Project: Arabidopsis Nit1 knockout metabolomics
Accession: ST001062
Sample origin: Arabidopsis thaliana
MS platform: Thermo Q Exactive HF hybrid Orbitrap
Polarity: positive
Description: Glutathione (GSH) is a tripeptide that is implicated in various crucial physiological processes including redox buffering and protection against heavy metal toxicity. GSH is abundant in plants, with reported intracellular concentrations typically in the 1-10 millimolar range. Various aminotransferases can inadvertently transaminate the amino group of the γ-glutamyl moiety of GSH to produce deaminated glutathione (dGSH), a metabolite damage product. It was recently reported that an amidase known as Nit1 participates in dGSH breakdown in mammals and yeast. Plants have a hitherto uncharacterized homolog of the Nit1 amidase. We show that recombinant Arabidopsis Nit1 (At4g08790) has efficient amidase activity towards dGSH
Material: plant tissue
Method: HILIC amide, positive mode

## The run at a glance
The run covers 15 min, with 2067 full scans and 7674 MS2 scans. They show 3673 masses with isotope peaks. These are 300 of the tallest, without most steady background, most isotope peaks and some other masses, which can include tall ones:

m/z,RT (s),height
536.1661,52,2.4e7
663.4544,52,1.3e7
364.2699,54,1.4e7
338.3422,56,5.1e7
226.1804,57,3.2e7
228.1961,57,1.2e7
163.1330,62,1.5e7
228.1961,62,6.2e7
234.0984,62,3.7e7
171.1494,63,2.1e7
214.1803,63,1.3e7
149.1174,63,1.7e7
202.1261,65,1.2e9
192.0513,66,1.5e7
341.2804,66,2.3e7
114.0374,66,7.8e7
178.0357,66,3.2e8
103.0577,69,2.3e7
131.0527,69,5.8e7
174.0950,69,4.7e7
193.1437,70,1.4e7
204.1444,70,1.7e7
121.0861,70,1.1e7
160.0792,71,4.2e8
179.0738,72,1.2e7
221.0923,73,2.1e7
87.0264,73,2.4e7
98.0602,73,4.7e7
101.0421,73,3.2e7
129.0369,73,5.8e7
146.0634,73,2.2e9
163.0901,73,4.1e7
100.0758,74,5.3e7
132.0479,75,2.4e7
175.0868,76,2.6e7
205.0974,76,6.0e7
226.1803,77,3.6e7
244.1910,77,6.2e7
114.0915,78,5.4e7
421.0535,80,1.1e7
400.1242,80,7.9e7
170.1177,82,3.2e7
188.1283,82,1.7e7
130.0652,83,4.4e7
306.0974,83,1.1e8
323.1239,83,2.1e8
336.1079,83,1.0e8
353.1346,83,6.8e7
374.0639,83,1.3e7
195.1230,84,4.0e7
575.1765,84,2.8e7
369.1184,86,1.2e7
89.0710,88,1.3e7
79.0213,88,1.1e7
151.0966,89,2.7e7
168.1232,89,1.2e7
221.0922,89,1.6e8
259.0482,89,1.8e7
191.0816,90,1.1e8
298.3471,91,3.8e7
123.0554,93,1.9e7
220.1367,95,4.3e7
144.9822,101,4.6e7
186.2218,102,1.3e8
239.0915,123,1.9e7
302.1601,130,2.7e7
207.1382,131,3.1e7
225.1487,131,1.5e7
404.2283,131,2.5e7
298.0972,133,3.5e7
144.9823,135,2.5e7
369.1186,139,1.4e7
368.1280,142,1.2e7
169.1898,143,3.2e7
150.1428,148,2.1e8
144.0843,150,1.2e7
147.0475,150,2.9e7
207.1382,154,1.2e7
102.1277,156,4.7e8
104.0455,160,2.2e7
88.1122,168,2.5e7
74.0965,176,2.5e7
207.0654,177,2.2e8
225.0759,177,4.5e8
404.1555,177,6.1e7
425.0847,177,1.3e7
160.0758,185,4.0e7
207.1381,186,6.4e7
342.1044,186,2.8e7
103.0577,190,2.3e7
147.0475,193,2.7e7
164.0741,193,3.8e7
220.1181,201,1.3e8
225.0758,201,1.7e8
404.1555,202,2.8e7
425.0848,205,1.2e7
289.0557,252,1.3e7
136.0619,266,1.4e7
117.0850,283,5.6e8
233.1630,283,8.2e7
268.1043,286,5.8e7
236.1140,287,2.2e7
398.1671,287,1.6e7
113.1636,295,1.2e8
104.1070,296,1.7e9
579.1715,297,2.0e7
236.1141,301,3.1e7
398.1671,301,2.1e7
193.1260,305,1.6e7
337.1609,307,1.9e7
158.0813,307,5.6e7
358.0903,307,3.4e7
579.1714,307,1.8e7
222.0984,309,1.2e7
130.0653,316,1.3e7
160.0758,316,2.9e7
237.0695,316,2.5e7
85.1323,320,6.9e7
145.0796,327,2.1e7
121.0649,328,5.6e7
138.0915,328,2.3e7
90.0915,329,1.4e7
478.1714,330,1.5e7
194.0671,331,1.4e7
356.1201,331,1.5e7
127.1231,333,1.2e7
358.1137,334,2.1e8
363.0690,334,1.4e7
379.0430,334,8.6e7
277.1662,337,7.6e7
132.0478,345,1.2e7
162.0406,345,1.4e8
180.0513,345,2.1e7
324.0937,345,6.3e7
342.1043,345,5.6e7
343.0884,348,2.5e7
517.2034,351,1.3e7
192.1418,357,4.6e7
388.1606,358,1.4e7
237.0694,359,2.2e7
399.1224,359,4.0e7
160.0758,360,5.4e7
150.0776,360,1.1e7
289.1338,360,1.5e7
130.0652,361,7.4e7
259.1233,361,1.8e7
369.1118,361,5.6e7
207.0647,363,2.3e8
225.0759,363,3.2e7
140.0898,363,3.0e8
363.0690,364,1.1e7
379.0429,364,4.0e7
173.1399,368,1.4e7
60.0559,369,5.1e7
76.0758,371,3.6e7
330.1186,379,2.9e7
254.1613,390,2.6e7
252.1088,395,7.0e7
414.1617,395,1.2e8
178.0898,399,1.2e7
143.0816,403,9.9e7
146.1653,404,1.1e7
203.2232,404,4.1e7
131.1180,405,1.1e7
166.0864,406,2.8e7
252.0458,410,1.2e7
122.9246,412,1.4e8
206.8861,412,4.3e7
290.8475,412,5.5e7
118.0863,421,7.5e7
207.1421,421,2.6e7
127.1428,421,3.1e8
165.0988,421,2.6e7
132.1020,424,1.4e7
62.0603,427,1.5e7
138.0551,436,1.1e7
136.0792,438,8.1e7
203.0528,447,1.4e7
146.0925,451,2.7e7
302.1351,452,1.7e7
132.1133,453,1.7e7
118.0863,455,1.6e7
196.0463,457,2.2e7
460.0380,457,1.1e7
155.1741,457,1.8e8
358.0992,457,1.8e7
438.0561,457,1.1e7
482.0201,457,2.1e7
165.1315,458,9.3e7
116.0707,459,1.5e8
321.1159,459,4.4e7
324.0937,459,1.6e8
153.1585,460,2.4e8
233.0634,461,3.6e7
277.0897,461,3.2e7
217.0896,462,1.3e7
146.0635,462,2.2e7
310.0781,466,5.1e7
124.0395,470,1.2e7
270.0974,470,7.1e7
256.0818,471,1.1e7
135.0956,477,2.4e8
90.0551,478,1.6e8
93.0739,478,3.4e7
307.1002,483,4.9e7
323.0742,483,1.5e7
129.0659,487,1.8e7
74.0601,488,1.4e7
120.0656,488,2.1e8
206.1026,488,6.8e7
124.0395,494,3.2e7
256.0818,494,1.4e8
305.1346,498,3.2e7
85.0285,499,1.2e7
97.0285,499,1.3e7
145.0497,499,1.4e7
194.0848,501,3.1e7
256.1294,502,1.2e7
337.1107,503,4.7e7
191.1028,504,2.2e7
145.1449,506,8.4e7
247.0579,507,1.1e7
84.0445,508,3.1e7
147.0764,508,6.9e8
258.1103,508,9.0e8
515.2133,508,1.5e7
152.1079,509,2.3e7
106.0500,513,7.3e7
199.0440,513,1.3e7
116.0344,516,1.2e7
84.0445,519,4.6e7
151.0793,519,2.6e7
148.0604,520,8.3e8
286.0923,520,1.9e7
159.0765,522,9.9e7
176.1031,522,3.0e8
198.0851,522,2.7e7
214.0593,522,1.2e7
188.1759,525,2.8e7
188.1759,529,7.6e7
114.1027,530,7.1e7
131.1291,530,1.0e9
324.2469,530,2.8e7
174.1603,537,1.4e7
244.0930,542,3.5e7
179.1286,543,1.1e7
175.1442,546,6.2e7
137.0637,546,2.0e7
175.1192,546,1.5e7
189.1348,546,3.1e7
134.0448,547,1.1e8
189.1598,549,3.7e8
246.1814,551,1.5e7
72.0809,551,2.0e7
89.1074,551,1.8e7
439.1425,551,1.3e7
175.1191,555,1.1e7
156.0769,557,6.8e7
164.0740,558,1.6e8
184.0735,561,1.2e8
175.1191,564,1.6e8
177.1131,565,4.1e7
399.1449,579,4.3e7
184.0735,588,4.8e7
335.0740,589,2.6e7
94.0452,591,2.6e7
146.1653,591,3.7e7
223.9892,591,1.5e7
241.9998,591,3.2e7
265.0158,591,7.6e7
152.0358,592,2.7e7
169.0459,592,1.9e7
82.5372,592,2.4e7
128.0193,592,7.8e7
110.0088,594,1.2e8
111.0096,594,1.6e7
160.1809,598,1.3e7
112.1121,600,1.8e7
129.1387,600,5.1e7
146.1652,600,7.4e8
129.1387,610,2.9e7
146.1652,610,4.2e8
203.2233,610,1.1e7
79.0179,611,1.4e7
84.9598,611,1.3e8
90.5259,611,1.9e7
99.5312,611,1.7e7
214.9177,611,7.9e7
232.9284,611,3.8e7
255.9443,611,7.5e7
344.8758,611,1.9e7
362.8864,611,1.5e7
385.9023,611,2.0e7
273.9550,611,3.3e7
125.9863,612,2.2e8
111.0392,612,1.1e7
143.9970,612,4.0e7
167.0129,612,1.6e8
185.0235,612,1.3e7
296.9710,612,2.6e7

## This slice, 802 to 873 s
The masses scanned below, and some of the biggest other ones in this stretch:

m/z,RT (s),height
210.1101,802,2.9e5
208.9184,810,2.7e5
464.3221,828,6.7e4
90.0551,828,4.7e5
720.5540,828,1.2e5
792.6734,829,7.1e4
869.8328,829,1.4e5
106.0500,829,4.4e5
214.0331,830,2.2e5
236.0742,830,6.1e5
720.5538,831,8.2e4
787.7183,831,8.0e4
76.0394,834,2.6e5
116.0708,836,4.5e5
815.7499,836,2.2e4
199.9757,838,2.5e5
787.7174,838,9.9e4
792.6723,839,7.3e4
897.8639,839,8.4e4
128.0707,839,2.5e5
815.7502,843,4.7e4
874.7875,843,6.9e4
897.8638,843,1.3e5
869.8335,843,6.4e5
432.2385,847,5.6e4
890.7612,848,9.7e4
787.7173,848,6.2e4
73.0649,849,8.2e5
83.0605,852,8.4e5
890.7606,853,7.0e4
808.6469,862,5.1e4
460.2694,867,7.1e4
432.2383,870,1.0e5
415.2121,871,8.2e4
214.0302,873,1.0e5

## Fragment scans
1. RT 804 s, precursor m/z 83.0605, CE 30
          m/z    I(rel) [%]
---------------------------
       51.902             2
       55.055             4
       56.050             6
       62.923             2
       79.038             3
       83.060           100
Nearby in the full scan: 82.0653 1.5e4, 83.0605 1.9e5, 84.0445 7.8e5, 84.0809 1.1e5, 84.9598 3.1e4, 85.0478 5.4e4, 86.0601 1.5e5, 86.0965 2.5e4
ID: C4H7N2+; most likely C4H6N2 as [M+H]+. No structure assigned.

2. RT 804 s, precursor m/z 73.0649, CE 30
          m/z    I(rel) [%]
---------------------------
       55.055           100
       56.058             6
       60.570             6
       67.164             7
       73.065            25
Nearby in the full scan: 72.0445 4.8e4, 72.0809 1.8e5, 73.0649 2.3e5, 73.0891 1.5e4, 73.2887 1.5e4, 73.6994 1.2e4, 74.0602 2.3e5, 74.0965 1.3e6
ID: C4H9O+; most likely C4H8O as [M+H]+. No structure assigned. (p = 0.94).
Peak assignments:
- 73.065 C4H9O+ (precursor)
- 55.055 C4H7+ (H2O lost)
Chance of each structure for C4H8O [M+H]+:
- Tetrahydrofuran, C1CCOC1 34%
- Butanone, CCC(C)=O 8%
- 2-methylpropanal, CC(C)C=O 6%
- Cyclobutanol, OC1CCC1 3%
- not listed 49%

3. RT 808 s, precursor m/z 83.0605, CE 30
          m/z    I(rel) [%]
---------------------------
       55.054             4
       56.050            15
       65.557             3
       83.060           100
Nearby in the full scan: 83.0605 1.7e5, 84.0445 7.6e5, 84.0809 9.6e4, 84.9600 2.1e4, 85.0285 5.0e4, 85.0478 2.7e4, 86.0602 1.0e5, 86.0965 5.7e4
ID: C4H7N2+; most likely C4H6N2 as [M+H]+. No structure assigned. A better scan would help confirm this. (p = 0.82).
Peak assignments:
- 83.060 C4H7N2+ (precursor)
- 56.050 C3H6N+ (HCN lost)
Chance of each structure for C4H6N2 [M+H]+:
- Fomepizole, Cc1cn[nH]c1 31%
- 1-Methylimidazole, Cn1ccnc1 3%
- not listed 66%

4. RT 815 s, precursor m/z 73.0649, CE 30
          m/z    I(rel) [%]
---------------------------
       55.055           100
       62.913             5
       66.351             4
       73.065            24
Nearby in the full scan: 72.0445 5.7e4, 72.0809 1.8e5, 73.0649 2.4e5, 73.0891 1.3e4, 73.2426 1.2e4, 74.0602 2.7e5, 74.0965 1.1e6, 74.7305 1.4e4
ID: The ion is C4H9O+. (p = 1.00).
Peak assignments:
- 73.065 C4H9O+ (precursor)
- 55.055 C4H7+ (H2O lost)
Chance of each structure for C4H8O [M+H]+:
- 2-methylpropanal, CC(C)C=O 14%
- Butanone, CCC(C)=O 8%
- Butanal, CCCC=O 4%
- not listed 74%

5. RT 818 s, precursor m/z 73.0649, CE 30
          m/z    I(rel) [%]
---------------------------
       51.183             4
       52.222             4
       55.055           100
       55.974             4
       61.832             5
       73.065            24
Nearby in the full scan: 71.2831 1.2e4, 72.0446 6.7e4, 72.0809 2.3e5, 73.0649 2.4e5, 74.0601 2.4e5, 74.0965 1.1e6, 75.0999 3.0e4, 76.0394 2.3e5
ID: C4H9O+; most likely C4H8O as [M+H]+. No structure assigned. (p = 0.96). Likely class: Organooxygen compounds.
Peak assignments:
- 73.065 C4H9O+ (precursor)
- 55.055 C4H7+ (H2O lost)
Chance of each structure for C4H8O [M+H]+:
- 2-methylpropanal, CC(C)C=O 26%
- 3-Buten-1-ol, C=CCCO 7%
- Cyclobutanol, OC1CCC1 6%
- Butanone, CCC(C)=O 6%
- not listed 55%

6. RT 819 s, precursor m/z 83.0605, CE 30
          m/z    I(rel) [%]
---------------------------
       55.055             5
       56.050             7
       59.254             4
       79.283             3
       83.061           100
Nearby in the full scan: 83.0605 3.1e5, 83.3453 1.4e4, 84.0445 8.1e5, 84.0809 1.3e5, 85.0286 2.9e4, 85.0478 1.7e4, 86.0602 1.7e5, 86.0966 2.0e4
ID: C4H7N2+; most likely C4H6N2 as [M+H]+. No structure assigned.

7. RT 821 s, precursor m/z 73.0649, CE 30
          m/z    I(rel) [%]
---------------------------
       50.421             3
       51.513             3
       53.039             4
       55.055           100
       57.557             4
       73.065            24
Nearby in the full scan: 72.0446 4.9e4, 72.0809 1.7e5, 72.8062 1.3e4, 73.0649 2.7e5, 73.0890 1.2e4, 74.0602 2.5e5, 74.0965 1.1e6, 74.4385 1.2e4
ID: C4H9O+; most likely C4H8O as [M+H]+. No structure assigned. (p = 0.95). Likely class: Organooxygen compounds.
Peak assignments:
- 73.065 C4H9O+ (precursor)
- 55.055 C4H7+ (H2O lost)
Chance of each structure for C4H8O [M+H]+:
- Butanone, CCC(C)=O 47%
- 2-methylpropanal, CC(C)C=O 11%
- not listed 42%

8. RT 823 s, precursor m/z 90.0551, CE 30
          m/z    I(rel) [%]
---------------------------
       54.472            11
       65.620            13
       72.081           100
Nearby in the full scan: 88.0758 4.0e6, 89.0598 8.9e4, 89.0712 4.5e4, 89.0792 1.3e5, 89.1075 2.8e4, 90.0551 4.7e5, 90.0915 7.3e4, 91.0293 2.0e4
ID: The ion is C3H8NO2+. A better scan would help confirm this. Some main peaks are unassigned, so the spectrum may be mixed.

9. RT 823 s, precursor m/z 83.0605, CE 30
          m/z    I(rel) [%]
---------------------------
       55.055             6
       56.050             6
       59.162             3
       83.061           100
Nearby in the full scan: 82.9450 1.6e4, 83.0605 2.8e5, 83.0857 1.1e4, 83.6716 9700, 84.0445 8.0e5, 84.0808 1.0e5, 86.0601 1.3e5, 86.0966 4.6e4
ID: C4H7N2+; most likely C4H6N2 as [M+H]+. No structure assigned.

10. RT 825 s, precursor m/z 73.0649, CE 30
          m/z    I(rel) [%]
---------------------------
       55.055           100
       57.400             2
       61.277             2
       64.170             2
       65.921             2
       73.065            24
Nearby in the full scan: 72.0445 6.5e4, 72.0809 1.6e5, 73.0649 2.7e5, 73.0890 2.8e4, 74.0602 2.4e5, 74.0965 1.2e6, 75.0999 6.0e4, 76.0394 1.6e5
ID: The ion is C4H9O+. A better scan would help confirm this. (p = 0.98).
Peak assignments:
- 73.065 C4H9O+ (precursor)
- 55.055 C4H7+ (H2O lost)
Chance of each structure for C4H8O [M+H]+:
- 2-methylpropanal, CC(C)C=O 13%
- Butanone, CCC(C)=O 7%
- Butanal, CCCC=O 3%
- not listed 77%

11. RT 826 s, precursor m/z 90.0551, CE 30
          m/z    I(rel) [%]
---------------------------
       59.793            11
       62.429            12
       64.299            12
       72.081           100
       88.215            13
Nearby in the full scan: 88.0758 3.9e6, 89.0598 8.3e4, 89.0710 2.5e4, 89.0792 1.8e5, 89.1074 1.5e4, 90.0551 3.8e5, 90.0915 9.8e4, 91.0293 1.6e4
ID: The ion is C3H8NO2+. A better scan would help confirm this. Some main peaks are unassigned, so the spectrum may be mixed.

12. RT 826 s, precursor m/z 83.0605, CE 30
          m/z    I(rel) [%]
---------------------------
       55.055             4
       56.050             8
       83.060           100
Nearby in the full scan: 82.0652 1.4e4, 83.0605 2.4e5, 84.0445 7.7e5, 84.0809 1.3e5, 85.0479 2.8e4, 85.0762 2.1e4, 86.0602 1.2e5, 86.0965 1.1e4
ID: C4H7N2+; most likely C4H6N2 as [M+H]+. No structure assigned. (p = 0.93).
Peak assignments:
- 83.060 C4H7N2+ (precursor)
- 56.050 C3H6N+ (HCN lost)
Chance of each structure for C4H6N2 [M+H]+:
- Fomepizole, Cc1cn[nH]c1 10%
- 4-methylimidazole, Cc1cnc[nH]1 5%
- N-methylpyrazole, Cn1cccn1 4%
- 5-methyl-1H-pyrazole, Cc1ccn[nH]1 3%
- 1-Methylimidazole, Cn1ccnc1 3%
- not listed 75%

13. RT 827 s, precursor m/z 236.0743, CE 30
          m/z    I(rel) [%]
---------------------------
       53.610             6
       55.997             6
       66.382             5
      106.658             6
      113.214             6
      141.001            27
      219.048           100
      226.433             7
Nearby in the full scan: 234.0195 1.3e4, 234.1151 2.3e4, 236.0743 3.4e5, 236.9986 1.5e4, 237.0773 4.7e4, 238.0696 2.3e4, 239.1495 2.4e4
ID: The ion is C12H14NO2S+. (p = 0.92).
Peak assignments:
- 219.048 C12H11O2S+ (NH3 lost)
- 141.001 C6H5O2S+ (C6H9N lost)

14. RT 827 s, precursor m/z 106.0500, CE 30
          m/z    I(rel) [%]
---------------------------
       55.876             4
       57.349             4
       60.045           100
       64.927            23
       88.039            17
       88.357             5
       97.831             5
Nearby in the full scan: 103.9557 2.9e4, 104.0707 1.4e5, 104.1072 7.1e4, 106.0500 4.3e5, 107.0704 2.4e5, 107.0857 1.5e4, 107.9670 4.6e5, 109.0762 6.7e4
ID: [M+H]+ of C3H7NO3; best candidate, uncertain: SERINE, NC(CO)C(=O)O. (p = 0.62). Likely class: Carboxylic acids and derivatives.
Peak assignments:
- 88.039 C3H6NO2+ (H2O lost)
- 60.045 C2H6NO+ (CH2O2 lost)
Chance of each structure for C3H7NO3 [M+H]+:
- SERINE, NC(CO)C(=O)O 62%
- not listed 38%

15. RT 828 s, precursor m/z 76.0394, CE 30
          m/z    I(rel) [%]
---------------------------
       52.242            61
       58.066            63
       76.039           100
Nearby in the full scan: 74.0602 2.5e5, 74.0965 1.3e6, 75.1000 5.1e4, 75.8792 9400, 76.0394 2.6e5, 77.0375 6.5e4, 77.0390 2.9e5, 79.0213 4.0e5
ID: The ion is C2H6NO2+. A better scan would help confirm this. Some main peaks are unassigned, so the spectrum may be mixed.

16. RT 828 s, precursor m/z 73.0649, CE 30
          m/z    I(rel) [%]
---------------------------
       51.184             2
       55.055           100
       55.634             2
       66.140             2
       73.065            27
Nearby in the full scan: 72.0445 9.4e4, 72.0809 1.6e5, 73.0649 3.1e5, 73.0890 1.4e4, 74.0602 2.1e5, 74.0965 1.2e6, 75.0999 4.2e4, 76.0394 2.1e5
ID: C4H9O+; most likely C4H8O as [M+H]+. No structure assigned. A better scan would help confirm this. (p = 0.82).
Peak assignments:
- 73.065 C4H9O+ (precursor)
- 55.055 C4H7+ (H2O lost)
Chance of each structure for C4H8O [M+H]+:
- Butanal, CCCC=O 16%
- 2-methylpropanal, CC(C)C=O 8%
- Butanone, CCC(C)=O 6%
- Cyclobutanol, OC1CCC1 5%
- Tetrahydrofuran, C1CCOC1 3%
- not listed 62%

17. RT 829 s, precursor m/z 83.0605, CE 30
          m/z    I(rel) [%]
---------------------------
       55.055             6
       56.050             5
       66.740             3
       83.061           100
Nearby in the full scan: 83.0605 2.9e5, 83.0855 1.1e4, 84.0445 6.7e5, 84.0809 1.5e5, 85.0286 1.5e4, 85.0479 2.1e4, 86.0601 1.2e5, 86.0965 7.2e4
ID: C4H7N2+; most likely C4H6N2 as [M+H]+. No structure assigned.

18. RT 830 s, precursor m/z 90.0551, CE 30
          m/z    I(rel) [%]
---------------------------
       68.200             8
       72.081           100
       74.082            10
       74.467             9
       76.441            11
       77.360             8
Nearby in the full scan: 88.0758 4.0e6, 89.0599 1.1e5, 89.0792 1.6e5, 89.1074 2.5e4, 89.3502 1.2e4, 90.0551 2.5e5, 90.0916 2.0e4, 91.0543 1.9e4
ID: The ion is C3H8NO2+. A better scan would help confirm this. Some main peaks are unassigned, so the spectrum may be mixed.

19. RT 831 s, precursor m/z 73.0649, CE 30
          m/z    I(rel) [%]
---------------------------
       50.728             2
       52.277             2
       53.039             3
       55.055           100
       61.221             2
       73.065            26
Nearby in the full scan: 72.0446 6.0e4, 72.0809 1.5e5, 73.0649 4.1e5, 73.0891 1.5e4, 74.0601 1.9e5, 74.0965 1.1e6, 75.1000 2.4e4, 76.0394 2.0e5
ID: C4H9O+; most likely C4H8O as [M+H]+. No structure assigned. (p = 0.88).
Peak assignments:
- 73.065 C4H9O+ (precursor)
- 55.055 C4H7+ (H2O lost)
Chance of each structure for C4H8O [M+H]+:
- Butanal, CCCC=O 18%
- 2-methylpropanal, CC(C)C=O 9%
- Butanone, CCC(C)=O 7%
- Cyclobutanol, OC1CCC1 5%
- Tetrahydrofuran, C1CCOC1 3%
- not listed 58%

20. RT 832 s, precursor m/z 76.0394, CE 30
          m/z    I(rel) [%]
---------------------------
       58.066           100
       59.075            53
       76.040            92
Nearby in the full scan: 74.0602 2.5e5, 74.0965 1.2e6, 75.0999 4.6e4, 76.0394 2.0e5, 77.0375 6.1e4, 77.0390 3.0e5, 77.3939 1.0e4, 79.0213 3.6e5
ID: The ion is C2H6NO2+. Some main peaks are unassigned, so the spectrum may be mixed.

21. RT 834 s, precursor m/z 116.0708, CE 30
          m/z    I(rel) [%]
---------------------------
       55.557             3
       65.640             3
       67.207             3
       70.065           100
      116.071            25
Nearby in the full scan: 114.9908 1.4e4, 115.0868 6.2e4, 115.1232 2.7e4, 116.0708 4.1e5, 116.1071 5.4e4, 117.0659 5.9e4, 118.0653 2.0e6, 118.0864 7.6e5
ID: C5H10NO2+; most likely C5H9NO2 as [M+H]+. No structure assigned. (p = 0.73). Likely class: Carboxylic acids and derivatives. A better scan would help confirm this.
Peak assignments:
- 116.071 C5H10NO2+ (precursor)
- 70.065 C4H8N+ (CH2O2 lost)
Chance of each structure for C5H9NO2 [M+H]+:
- Proline, O=C(O)C1CCCN1 32%
- not listed 68%

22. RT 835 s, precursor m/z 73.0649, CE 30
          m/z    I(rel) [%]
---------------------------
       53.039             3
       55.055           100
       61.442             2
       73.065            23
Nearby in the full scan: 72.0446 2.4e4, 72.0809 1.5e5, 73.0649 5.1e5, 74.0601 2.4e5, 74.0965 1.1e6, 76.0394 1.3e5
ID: C4H9O+; most likely C4H8O as [M+H]+. No structure assigned. (p = 0.95). Likely class: Organooxygen compounds.
Peak assignments:
- 73.065 C4H9O+ (precursor)
- 55.055 C4H7+ (H2O lost)
Chance of each structure for C4H8O [M+H]+:
- Butanone, CCC(C)=O 47%
- 2-methylpropanal, CC(C)C=O 11%
- not listed 42%

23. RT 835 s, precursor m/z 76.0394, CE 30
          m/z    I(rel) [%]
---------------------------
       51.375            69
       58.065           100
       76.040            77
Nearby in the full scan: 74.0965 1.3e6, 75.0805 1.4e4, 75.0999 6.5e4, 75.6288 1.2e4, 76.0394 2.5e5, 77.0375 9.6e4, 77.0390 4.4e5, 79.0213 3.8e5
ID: The ion is C2H6NO2+. A better scan would help confirm this. Some main peaks are unassigned, so the spectrum may be mixed.

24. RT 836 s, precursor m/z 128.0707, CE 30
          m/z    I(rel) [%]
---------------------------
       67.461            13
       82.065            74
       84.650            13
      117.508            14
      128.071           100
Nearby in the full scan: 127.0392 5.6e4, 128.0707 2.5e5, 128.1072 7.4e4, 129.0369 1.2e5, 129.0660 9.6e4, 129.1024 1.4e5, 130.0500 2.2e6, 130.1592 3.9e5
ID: The ion is C6H10NO2+. A better scan would help confirm this. (p = 0.98).
Peak assignments:
- 128.071 C6H10NO2+ (precursor)
- 82.065 C5H8N+ (CH2O2 lost)

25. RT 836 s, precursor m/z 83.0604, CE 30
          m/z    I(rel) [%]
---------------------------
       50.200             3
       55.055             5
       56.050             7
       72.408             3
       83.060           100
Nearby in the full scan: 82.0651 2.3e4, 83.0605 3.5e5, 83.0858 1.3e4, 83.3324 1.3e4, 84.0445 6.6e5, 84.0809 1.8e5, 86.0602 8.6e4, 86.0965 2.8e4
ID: C4H7N2+; most likely C4H6N2 as [M+H]+. No structure assigned.

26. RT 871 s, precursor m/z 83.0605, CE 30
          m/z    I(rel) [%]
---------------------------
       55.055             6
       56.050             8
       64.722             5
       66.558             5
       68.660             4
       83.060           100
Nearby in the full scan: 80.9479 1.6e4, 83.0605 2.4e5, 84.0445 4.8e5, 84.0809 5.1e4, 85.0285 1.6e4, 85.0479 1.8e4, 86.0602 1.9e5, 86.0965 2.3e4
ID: C4H7N2+; most likely C4H6N2 as [M+H]+. No structure assigned.

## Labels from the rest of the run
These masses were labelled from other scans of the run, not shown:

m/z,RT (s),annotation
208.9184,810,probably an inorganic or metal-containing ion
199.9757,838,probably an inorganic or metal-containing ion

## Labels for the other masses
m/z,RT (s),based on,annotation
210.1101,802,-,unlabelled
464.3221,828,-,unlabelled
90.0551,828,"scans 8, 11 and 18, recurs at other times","probably C3H8NO2+ (the spectrum may be mixed) (perhaps background, or a peak's tail)"
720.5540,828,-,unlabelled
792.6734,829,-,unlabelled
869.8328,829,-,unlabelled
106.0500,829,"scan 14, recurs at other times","tentatively SERINE, C3H7NO3 [M+H]+ (perhaps background, or a peak's tail)"
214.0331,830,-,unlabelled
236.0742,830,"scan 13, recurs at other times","C12H14NO2S+ (perhaps background, or a peak's tail)"
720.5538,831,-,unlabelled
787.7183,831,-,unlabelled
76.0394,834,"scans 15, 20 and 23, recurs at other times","probably C2H6NO2+ (the spectrum may be mixed) (perhaps background, or a peak's tail)"
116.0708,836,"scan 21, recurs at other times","probably C5H9NO2 [M+H]+ (perhaps background, or a peak's tail)"
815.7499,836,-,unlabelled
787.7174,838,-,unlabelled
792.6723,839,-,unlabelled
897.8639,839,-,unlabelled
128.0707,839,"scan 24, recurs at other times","probably C6H10NO2+ (perhaps background, or a peak's tail)"
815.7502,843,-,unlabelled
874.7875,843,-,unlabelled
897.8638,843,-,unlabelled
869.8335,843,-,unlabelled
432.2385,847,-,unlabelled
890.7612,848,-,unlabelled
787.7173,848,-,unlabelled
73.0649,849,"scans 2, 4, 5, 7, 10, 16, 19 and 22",probably C4H8O [M+H]+
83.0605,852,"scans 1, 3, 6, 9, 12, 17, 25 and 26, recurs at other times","probably C4H6N2 [M+H]+ (perhaps background, or a peak's tail)"
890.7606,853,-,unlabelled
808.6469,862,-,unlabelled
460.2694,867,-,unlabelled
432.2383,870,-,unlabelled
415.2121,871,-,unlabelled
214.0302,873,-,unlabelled